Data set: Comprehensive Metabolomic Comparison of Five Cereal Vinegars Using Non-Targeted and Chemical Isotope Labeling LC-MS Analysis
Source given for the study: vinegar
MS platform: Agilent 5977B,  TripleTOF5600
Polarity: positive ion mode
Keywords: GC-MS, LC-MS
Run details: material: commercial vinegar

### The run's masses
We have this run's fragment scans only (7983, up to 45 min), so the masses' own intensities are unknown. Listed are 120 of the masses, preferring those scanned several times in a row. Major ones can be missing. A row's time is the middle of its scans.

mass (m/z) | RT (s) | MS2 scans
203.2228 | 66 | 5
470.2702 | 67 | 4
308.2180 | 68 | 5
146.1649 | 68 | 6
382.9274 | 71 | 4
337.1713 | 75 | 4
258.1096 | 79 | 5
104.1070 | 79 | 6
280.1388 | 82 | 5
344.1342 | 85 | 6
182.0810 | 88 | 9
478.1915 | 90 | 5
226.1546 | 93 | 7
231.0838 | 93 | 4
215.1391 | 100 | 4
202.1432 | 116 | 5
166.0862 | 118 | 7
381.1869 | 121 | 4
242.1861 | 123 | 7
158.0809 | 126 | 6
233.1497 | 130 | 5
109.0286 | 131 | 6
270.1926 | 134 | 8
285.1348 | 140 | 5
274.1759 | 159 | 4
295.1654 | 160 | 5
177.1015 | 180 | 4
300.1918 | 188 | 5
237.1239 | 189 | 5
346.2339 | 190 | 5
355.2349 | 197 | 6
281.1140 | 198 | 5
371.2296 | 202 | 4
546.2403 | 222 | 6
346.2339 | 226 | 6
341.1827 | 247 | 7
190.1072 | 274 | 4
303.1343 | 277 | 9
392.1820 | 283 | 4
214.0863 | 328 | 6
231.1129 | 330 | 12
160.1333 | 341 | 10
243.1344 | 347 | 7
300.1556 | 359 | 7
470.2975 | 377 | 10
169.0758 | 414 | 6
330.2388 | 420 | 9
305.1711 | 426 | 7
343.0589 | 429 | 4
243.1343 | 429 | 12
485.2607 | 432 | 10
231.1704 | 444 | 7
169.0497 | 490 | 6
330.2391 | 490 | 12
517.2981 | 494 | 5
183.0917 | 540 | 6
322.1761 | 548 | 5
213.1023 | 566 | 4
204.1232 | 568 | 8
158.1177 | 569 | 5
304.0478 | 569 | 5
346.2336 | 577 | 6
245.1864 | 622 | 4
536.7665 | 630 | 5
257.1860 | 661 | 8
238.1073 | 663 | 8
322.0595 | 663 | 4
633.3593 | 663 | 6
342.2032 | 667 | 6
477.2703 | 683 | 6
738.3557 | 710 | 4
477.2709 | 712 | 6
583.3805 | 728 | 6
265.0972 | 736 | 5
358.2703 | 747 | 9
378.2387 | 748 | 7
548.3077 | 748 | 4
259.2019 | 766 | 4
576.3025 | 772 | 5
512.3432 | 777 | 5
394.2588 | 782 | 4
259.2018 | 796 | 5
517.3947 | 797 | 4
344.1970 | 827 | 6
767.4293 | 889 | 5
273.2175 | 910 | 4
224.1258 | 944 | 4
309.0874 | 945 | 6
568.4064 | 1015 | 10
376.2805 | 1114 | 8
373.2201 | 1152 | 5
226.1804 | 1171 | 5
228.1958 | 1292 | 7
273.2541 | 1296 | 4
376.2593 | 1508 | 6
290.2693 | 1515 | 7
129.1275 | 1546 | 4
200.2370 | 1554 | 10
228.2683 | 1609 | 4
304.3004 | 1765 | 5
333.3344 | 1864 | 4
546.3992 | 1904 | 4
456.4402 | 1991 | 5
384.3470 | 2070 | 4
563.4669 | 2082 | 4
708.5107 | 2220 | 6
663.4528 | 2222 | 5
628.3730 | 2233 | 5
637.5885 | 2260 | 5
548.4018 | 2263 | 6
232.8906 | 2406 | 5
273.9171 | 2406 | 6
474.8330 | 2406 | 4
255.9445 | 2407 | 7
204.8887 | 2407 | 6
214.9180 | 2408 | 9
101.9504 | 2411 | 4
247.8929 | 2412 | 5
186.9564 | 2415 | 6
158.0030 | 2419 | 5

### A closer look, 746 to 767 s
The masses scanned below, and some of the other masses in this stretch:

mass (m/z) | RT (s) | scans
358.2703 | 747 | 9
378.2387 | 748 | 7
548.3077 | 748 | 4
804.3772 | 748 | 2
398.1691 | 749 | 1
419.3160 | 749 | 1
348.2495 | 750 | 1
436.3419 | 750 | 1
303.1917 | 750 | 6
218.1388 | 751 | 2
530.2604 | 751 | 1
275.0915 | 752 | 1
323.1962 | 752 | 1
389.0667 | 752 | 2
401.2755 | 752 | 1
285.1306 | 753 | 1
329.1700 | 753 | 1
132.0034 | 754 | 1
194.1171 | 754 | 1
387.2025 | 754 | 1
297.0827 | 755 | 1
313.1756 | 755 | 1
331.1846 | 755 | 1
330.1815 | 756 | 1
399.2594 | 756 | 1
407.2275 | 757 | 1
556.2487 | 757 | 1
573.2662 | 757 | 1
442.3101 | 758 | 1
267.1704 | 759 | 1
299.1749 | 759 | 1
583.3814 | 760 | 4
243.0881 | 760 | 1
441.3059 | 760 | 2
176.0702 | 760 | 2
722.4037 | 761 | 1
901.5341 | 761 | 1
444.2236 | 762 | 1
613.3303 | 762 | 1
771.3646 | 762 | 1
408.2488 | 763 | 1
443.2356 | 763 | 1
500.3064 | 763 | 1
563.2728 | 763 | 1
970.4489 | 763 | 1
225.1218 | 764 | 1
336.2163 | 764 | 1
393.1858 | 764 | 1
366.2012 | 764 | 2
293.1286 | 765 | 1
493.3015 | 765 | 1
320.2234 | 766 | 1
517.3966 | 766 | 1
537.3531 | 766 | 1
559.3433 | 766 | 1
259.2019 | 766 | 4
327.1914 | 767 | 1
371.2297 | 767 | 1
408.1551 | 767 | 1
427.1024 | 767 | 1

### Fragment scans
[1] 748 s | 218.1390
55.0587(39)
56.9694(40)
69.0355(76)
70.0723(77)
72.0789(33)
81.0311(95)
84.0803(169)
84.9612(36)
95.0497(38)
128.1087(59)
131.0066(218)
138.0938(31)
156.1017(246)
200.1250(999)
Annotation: The ion is C10H20NO4+. This scan alone may not settle the call.

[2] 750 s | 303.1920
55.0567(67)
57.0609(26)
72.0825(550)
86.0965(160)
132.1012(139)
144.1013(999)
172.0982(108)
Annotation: Likely formula C14H26N2O5 ([M+H]+, ion C14H27N2O5+). Estimated probability 0.93. Likely class: Carboxylic acids and derivatives.
Peaks: 172.0982 = C8H14NO3+ | 144.1013 = C7H14NO2+ | 132.1012 = C6H14NO2+ | 86.0965 = C5H12N+

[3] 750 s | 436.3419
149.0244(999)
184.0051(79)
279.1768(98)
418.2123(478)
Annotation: The ion is C26H46NO4+. Estimated probability 0.93. Likely class: Benzene and substituted derivatives.
Peaks: 149.0244 = C8H5O3+

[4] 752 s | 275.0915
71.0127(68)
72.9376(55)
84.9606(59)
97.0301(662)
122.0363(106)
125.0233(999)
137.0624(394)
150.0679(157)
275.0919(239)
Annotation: Best ion formula, uncertain: C15H15O5+. Estimated probability 0.57.
Peaks: 275.0919 = C15H15O5+ precursor | 150.0679 = C9H10O2+• | 125.0233 = C6H5O3+ | 122.0363 = C7H6O2+• | 71.0127 = C3H3O2+

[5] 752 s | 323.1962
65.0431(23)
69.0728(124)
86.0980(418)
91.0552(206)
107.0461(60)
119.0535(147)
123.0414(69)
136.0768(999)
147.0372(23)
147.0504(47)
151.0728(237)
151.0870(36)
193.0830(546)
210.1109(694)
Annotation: The ion is C17H27N2O4+. This scan alone may not settle the call.

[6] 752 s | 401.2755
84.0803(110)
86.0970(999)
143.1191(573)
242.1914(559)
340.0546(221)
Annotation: Best ion formula, uncertain: C19H37N4O5+. Estimated probability 0.51.
Peaks: 242.1914 = C17H24N+ | 143.1191 = C7H15N2O+ | 86.0970 = C5H12N+ | 84.0803 = C5H10N+

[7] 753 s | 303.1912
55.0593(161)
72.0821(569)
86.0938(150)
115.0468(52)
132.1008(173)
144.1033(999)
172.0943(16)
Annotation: Likely formula C14H26N2O5 ([M+H]+, ion C14H27N2O5+). Estimated probability 0.92. Likely class: Carboxylic acids and derivatives.
Peaks: 144.1033 = C7H14NO2+ | 72.0821 = C4H10N+

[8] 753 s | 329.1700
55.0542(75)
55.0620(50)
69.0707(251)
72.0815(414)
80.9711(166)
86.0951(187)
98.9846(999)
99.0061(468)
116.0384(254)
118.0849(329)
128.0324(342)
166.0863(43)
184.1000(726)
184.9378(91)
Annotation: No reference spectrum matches. No confident formula. By mass alone: 72.0815 C4H10N+, 69.0707 C5H9+, 55.0542 C4H7+.

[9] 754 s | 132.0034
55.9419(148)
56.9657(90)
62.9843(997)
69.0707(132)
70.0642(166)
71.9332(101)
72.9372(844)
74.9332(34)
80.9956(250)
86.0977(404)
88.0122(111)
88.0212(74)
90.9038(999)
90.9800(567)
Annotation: Reads as inorganic or metal-containing ion. Estimated probability 0.80.

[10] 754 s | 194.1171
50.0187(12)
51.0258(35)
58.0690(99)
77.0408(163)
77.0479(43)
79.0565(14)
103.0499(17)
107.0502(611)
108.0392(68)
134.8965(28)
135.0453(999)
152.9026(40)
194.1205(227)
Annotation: The ion is C11H16NO2+. Estimated probability 1.00.
Peaks: 135.0453 = C8H7O2+ (C3H9N lost) | 107.0502 = C7H7O+ (C4H9NO lost)

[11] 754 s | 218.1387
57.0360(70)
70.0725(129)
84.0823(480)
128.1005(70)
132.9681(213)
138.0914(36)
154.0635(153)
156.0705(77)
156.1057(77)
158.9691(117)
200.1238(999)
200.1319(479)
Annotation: The ion is C10H20NO4+. This scan alone may not settle the call. Much of the strong signal is not assigned to this ion.

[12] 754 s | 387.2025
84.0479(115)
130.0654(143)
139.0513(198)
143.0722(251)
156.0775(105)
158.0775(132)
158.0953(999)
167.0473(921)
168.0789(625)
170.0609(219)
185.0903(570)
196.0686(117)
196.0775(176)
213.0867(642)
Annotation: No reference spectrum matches. No confident formula. By mass alone: 130.0654 C9H8N+.

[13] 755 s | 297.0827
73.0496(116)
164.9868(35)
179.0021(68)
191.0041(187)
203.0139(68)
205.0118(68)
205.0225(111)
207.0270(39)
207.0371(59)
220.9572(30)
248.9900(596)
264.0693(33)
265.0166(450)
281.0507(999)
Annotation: Reads as siloxane background ion. Estimated probability 0.95.

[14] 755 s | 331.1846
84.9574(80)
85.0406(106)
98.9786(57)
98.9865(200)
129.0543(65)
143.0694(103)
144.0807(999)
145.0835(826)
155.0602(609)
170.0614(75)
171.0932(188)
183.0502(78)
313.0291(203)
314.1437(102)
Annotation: Likely formula C18H23N3O3 ([M+H]+, ion C18H24N3O3+). Estimated probability 0.89. Likely class: Carboxylic acids and derivatives. What was isolated is the M+1 isotope of that ion.

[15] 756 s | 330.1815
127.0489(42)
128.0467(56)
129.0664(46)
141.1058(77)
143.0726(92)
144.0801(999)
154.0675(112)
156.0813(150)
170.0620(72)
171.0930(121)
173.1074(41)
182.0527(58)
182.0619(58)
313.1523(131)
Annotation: Likely formula C18H23N3O3 ([M+H]+, ion C18H24N3O3+). Estimated probability 0.96. Likely class: Carboxylic acids and derivatives.
Possible structures for C18H23N3O3 [M+H]+ (probability): CC(C)CC(NC(=O)C1Cc2c([nH]c3ccccc23)CN1)C(=O)O (in silico) (0.10) | CCC(C)C(NC(=O)C1Cc2c([nH]c3ccccc23)CN1)C(=O)O (in silico) (0.03) | other (0.87)
Peaks: 173.1074 = C11H13N2+ | 171.0930 = C11H11N2+ | 156.0813 = C11H10N+ | 144.0801 = C10H10N+ | 129.0664 = C5H9N2O2+

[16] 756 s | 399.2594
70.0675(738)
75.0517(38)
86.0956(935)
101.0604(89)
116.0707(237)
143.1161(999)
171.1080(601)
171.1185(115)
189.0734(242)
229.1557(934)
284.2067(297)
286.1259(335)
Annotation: Likely formula C19H34N4O5 ([M+H]+, ion C19H35N4O5+). Estimated probability 0.95. Likely class: Polypeptides.
Possible structures for C19H34N4O5 [M+H]+ (probability): CCC(C)C(NC(=O)CN)C(=O)NC(C(=O)N1CCCC1C(=O)O)C(C)CC (in silico) (0.07) | CCC(C)C(NC(=O)CN)C(=O)NC(CC(C)C)C(=O)N1CCCC1C(=O)O (in silico) (0.06) | other (0.87)
Peaks: 286.1259 = C11H18N4O5+• | 229.1557 = C11H21N2O3+ | 171.1185 = C13H15+ | 116.0707 = C5H10NO2+ | 101.0604 = C5H9O2+ | 86.0956 = C5H12N+

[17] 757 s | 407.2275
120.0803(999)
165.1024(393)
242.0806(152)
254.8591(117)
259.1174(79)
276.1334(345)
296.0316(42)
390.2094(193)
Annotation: Tentatively Phe-Gln-Leu, CC(C)CC(NC(=O)C(CCC(N)=O)NC(=O)C(N)Cc1ccccc1)C(=O)O or a related isomer (C20H30N4O5, [M+H]+). Estimated probability 0.52. Likely class: Polypeptides.
Possible structures for C20H30N4O5 [M+H]+ (probability): Phe-Gln-Leu, CC(C)CC(NC(=O)C(CCC(N)=O)NC(=O)C(N)Cc1ccccc1)C(=O)O (0.15) | Phe-Gln-Ile, CCC(C)C(NC(=O)C(CCC(N)=O)NC(=O)C(N)Cc1ccccc1)C(=O)O (0.08) | other (0.77)
Peaks: 276.1334 = C14H18N3O3+ | 165.1024 = C9H13N2O+ | 120.0803 = C8H10N+

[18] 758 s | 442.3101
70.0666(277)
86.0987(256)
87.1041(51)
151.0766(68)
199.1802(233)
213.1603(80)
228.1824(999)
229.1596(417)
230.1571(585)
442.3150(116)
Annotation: Likely formula C22H40N4O5 ([M+H]+, ion C22H41N4O5+). What was isolated is the M+1 isotope of that ion. Estimated probability 0.88.

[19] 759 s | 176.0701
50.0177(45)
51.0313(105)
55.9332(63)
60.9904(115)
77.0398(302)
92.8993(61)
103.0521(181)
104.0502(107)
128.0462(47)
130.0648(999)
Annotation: Likely formula C10H9NO2 ([M+H]+, ion C10H10NO2+). Estimated probability 0.87.
Peaks: 130.0648 = C9H8N+ (CH2O2 lost) | 104.0502 = C7H6N+ (C3H4O2 lost) | 77.0398 = C6H5+ (C4H5NO2 lost)

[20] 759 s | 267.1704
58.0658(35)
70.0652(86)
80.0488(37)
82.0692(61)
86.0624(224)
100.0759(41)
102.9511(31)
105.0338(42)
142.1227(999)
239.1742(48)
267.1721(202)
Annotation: Likely formula C14H22N2O3 ([M+H]+, ion C14H23N2O3+). Estimated probability 0.93. Likely class: Carboxylic acids and derivatives.
Peaks: 267.1721 = C14H23N2O3+ precursor | 239.1742 = C13H23N2O2+ (CO lost) | 142.1227 = C8H16NO+ | 105.0338 = C7H5O+ | 100.0759 = C5H10NO+ | 70.0652 = C4H8N+

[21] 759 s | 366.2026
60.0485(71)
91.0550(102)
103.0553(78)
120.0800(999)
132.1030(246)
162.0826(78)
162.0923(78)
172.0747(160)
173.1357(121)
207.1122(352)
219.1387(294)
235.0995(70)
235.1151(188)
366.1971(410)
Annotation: Likely formula C18H27N3O5 ([M+H]+, ion C18H28N3O5+). Estimated probability 0.94. Likely class: Polypeptides.
Peaks: 219.1387 = C14H19O2+ | 207.1122 = C11H15N2O2+ | 162.0923 = C10H12NO+ | 132.1030 = C6H14NO2+ | 120.0800 = C8H10N+ | 103.0553 = C8H7+ | 91.0550 = C7H7+

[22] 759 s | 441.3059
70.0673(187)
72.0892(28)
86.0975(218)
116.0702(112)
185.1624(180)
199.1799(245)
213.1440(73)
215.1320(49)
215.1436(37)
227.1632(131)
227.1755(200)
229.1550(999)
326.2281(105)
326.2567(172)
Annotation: Likely formula C22H40N4O5 ([M+H]+, ion C22H41N4O5+). Estimated probability 0.96.
Peaks: 229.1550 = C11H21N2O3+ | 227.1755 = C12H23N2O2+ | 199.1799 = C11H23N2O+ | 116.0702 = C5H10NO2+ | 86.0975 = C5H12N+

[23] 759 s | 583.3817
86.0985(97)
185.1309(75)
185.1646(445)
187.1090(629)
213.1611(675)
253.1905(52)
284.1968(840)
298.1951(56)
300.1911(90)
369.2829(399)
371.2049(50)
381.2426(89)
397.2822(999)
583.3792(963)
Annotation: Tentatively CC(C)CC(NC(=O)C(C)NC(=O)C1CCCN1C(=O)C(CC(C)C)NC(=O)C(N)C(C)C)C(=O)NC(C)C(=O)O or a related isomer (C28H50N6O7, [M+H]+). Estimated probability 0.51. Likely class: Polypeptides.
Peaks: 583.3792 = C28H51N6O7+ precursor | 397.2822 = C20H37N4O4+ | 369.2829 = C14H37N6O5+ | 284.1968 = C14H26N3O3+ | 253.1905 = C14H25N2O2+ | 213.1611 = C11H21N2O2+ | 187.1090 = C8H15N2O3+ | 185.1646 = C10H21N2O+

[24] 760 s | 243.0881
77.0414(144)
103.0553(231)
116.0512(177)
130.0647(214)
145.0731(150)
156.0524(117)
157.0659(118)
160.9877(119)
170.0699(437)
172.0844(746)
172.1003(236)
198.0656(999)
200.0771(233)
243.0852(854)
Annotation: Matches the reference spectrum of lumichrome. Formula C12H10N4O2, ion [M+H]+, structure Cc1cc2nc3[nH]c(=O)[nH]c(=O)c3nc2cc1C. Compound class: Organoheterocyclic compounds / Pteridines and derivatives.
Peaks: 198.0656 = C11H8N3O+ (CH3NO lost) | 130.0647 = C9H8N+ | 103.0553 = C8H7+

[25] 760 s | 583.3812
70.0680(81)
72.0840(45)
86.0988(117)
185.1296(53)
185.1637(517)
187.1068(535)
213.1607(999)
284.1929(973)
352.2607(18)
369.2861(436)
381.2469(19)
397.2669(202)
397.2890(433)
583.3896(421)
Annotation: Tentatively CC(C)CC(NC(=O)C(C)NC(=O)C1CCCN1C(=O)C(CC(C)C)NC(=O)C(N)C(C)C)C(=O)NC(C)C(=O)O or a related isomer (C28H50N6O7, [M+H]+). Estimated probability 0.51. Likely class: Polypeptides.
Peaks: 397.2890 = C18H41N2O7+ | 397.2669 = C16H37N4O7+ | 369.2861 = C19H37N4O3+ | 284.1929 = C9H26N5O5+ | 213.1607 = C11H21N2O2+ | 185.1296 = C9H17N2O2+

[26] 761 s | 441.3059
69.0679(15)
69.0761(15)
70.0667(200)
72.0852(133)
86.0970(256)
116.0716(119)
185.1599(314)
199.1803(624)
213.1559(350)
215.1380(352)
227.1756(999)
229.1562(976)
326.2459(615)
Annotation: Likely formula C22H40N4O5 ([M+H]+, ion C22H41N4O5+). Estimated probability 0.95.
Peaks: 229.1562 = C11H21N2O3+ | 227.1756 = C12H23N2O2+ | 215.1380 = C10H19N2O3+ | 199.1803 = C11H23N2O+ | 116.0716 = C5H10NO2+ | 86.0970 = C5H12N+

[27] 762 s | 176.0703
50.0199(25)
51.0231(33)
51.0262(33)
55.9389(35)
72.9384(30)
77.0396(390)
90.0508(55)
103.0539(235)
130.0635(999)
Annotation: The ion is C10H10NO2+.

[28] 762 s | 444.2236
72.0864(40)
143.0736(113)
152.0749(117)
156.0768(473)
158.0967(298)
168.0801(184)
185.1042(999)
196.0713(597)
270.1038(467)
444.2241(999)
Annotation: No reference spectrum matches. No confident formula. By mass alone: 158.0967 C11H12N+.

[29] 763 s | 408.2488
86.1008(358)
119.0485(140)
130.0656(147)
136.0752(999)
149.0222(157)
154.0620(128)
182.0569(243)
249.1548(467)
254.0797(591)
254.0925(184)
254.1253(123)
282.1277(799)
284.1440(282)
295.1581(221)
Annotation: Likely formula C21H33N3O5 ([M+H]+, ion C21H34N3O5+).

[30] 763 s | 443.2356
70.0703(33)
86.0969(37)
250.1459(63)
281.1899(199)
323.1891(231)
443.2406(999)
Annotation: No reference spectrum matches. Formula candidates: C25H35N2O3S+ 0.11. By mass alone: 86.0969 C5H12N+.

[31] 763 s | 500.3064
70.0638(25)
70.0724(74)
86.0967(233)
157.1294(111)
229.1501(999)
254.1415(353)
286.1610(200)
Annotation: Best ion formula, uncertain: C23H42N5O7+. This scan alone may not settle the call. Much of the strong signal is not assigned to this ion.

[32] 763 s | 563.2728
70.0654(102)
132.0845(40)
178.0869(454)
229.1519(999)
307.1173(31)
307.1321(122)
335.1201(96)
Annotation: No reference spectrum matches. Formula candidates: C30H40N2NaO7+ 0.10. By mass alone: 70.0654 C4H8N+.

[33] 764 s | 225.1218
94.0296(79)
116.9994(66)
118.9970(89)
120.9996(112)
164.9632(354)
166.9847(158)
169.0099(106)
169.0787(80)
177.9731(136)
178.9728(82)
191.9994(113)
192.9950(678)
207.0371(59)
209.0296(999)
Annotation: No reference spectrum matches. No confident formula.

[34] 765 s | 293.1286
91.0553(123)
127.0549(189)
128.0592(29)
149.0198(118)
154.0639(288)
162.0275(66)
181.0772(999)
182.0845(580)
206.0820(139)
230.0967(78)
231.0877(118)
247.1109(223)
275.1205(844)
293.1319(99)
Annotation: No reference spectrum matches. No confident formula. By mass alone: 127.0549 C10H7+, 91.0553 C7H7+.

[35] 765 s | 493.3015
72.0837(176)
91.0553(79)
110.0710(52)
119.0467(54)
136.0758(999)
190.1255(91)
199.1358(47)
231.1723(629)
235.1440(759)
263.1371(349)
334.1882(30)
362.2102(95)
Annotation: Likely formula C25H40N4O6 ([M+H]+, ion C25H41N4O6+). Estimated probability 0.93.
Possible structures for C25H40N4O6 [M+H]+ (probability): CCC(C)C(NC(=O)C(NC(=O)C(NC(=O)C(N)Cc1ccc(O)cc1)C(C)C)C(C)C)C(=O)O (in silico) (0.07) | CC(C)CC(NC(=O)C(NC(=O)C(NC(=O)C(N)Cc1ccc(O)cc1)C(C)C)C(C)C)C(=O)O (in silico) (0.05) | other (0.88)
Peaks: 235.1440 = C13H19N2O2+ | 231.1723 = C11H23N2O3+ | 136.0758 = C8H10NO+ | 110.0710 = C5H8N3+ | 91.0553 = C7H7+

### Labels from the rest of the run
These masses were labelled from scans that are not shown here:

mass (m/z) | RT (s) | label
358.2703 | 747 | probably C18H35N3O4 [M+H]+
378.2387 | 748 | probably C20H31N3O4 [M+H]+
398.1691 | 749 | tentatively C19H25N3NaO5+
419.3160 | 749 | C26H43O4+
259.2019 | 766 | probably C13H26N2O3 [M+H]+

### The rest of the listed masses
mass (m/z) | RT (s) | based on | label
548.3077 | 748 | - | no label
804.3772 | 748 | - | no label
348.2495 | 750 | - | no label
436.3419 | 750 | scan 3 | C26H46NO4+
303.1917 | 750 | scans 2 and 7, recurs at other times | probably C14H26N2O5 [M+H]+ (perhaps background, or a peak's tail)
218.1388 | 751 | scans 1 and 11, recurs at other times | probably C10H20NO4+ (perhaps background, or a peak's tail)
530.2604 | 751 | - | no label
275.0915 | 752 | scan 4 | tentatively C15H15O5+
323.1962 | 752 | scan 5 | probably C17H27N2O4+
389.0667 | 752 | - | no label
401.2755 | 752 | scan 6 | tentatively C19H37N4O5+
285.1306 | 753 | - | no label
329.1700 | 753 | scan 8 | no label
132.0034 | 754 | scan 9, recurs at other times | probably an inorganic or metal-containing ion (perhaps background, or a peak's tail)
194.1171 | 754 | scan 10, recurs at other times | C11H16NO2+ (perhaps background, or a peak's tail)
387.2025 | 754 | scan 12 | no label
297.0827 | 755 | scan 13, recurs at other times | probably a siloxane background ion (perhaps background, or a peak's tail)
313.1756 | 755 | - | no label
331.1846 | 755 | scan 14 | perhaps an isotope peak of C18H24N3O3+
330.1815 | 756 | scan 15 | probably C18H23N3O3 [M+H]+
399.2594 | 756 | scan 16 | probably C19H34N4O5 [M+H]+
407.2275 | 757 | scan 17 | tentatively Phe-Gln-Leu or an isomer, C20H30N4O5 [M+H]+
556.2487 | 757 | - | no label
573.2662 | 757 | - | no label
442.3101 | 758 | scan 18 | perhaps an isotope peak of C22H41N4O5+
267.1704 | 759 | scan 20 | probably C14H22N2O3 [M+H]+
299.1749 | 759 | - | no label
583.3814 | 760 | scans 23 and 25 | tentatively CC(C)CC(NC(=O)C(C)NC(=O)C1CCCN1C(=O)C(CC(C)C)NC(=O)C(N)C(C)C)C(=O)NC(C)C(=O)O or an isomer, C28H50N6O7 [M+H]+
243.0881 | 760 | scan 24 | putatively lumichrome, C12H10N4O2 [M+H]+
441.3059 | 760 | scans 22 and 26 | probably C22H40N4O5 [M+H]+
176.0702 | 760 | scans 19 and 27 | probably C10H9NO2 [M+H]+
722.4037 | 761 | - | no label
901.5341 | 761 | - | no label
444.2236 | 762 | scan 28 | no label
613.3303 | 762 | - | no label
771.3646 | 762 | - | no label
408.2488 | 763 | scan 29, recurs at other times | probably C21H33N3O5 [M+H]+ (perhaps background, or a peak's tail)
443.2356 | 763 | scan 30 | no label
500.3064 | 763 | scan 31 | tentatively C23H42N5O7+ (the spectrum may be mixed)
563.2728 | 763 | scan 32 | no label
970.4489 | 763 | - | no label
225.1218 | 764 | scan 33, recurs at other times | no label (perhaps background, or a peak's tail)
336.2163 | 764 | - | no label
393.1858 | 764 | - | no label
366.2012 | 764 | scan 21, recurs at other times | probably C18H27N3O5 [M+H]+ (perhaps background, or a peak's tail)
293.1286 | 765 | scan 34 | no label
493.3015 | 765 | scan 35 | probably C25H40N4O6 [M+H]+
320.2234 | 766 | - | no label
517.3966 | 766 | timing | probably [2M+H]+ of the molecule that gives 259.2019 (C13H26N2O3)
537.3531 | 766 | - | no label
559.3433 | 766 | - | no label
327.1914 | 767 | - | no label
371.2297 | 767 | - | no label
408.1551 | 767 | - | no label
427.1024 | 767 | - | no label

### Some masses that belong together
- At 766 s, 2 masses probably come from one molecule, C13H26N2O3: 259.2019 [M+H]+ and 517.3966 [2M+H]+.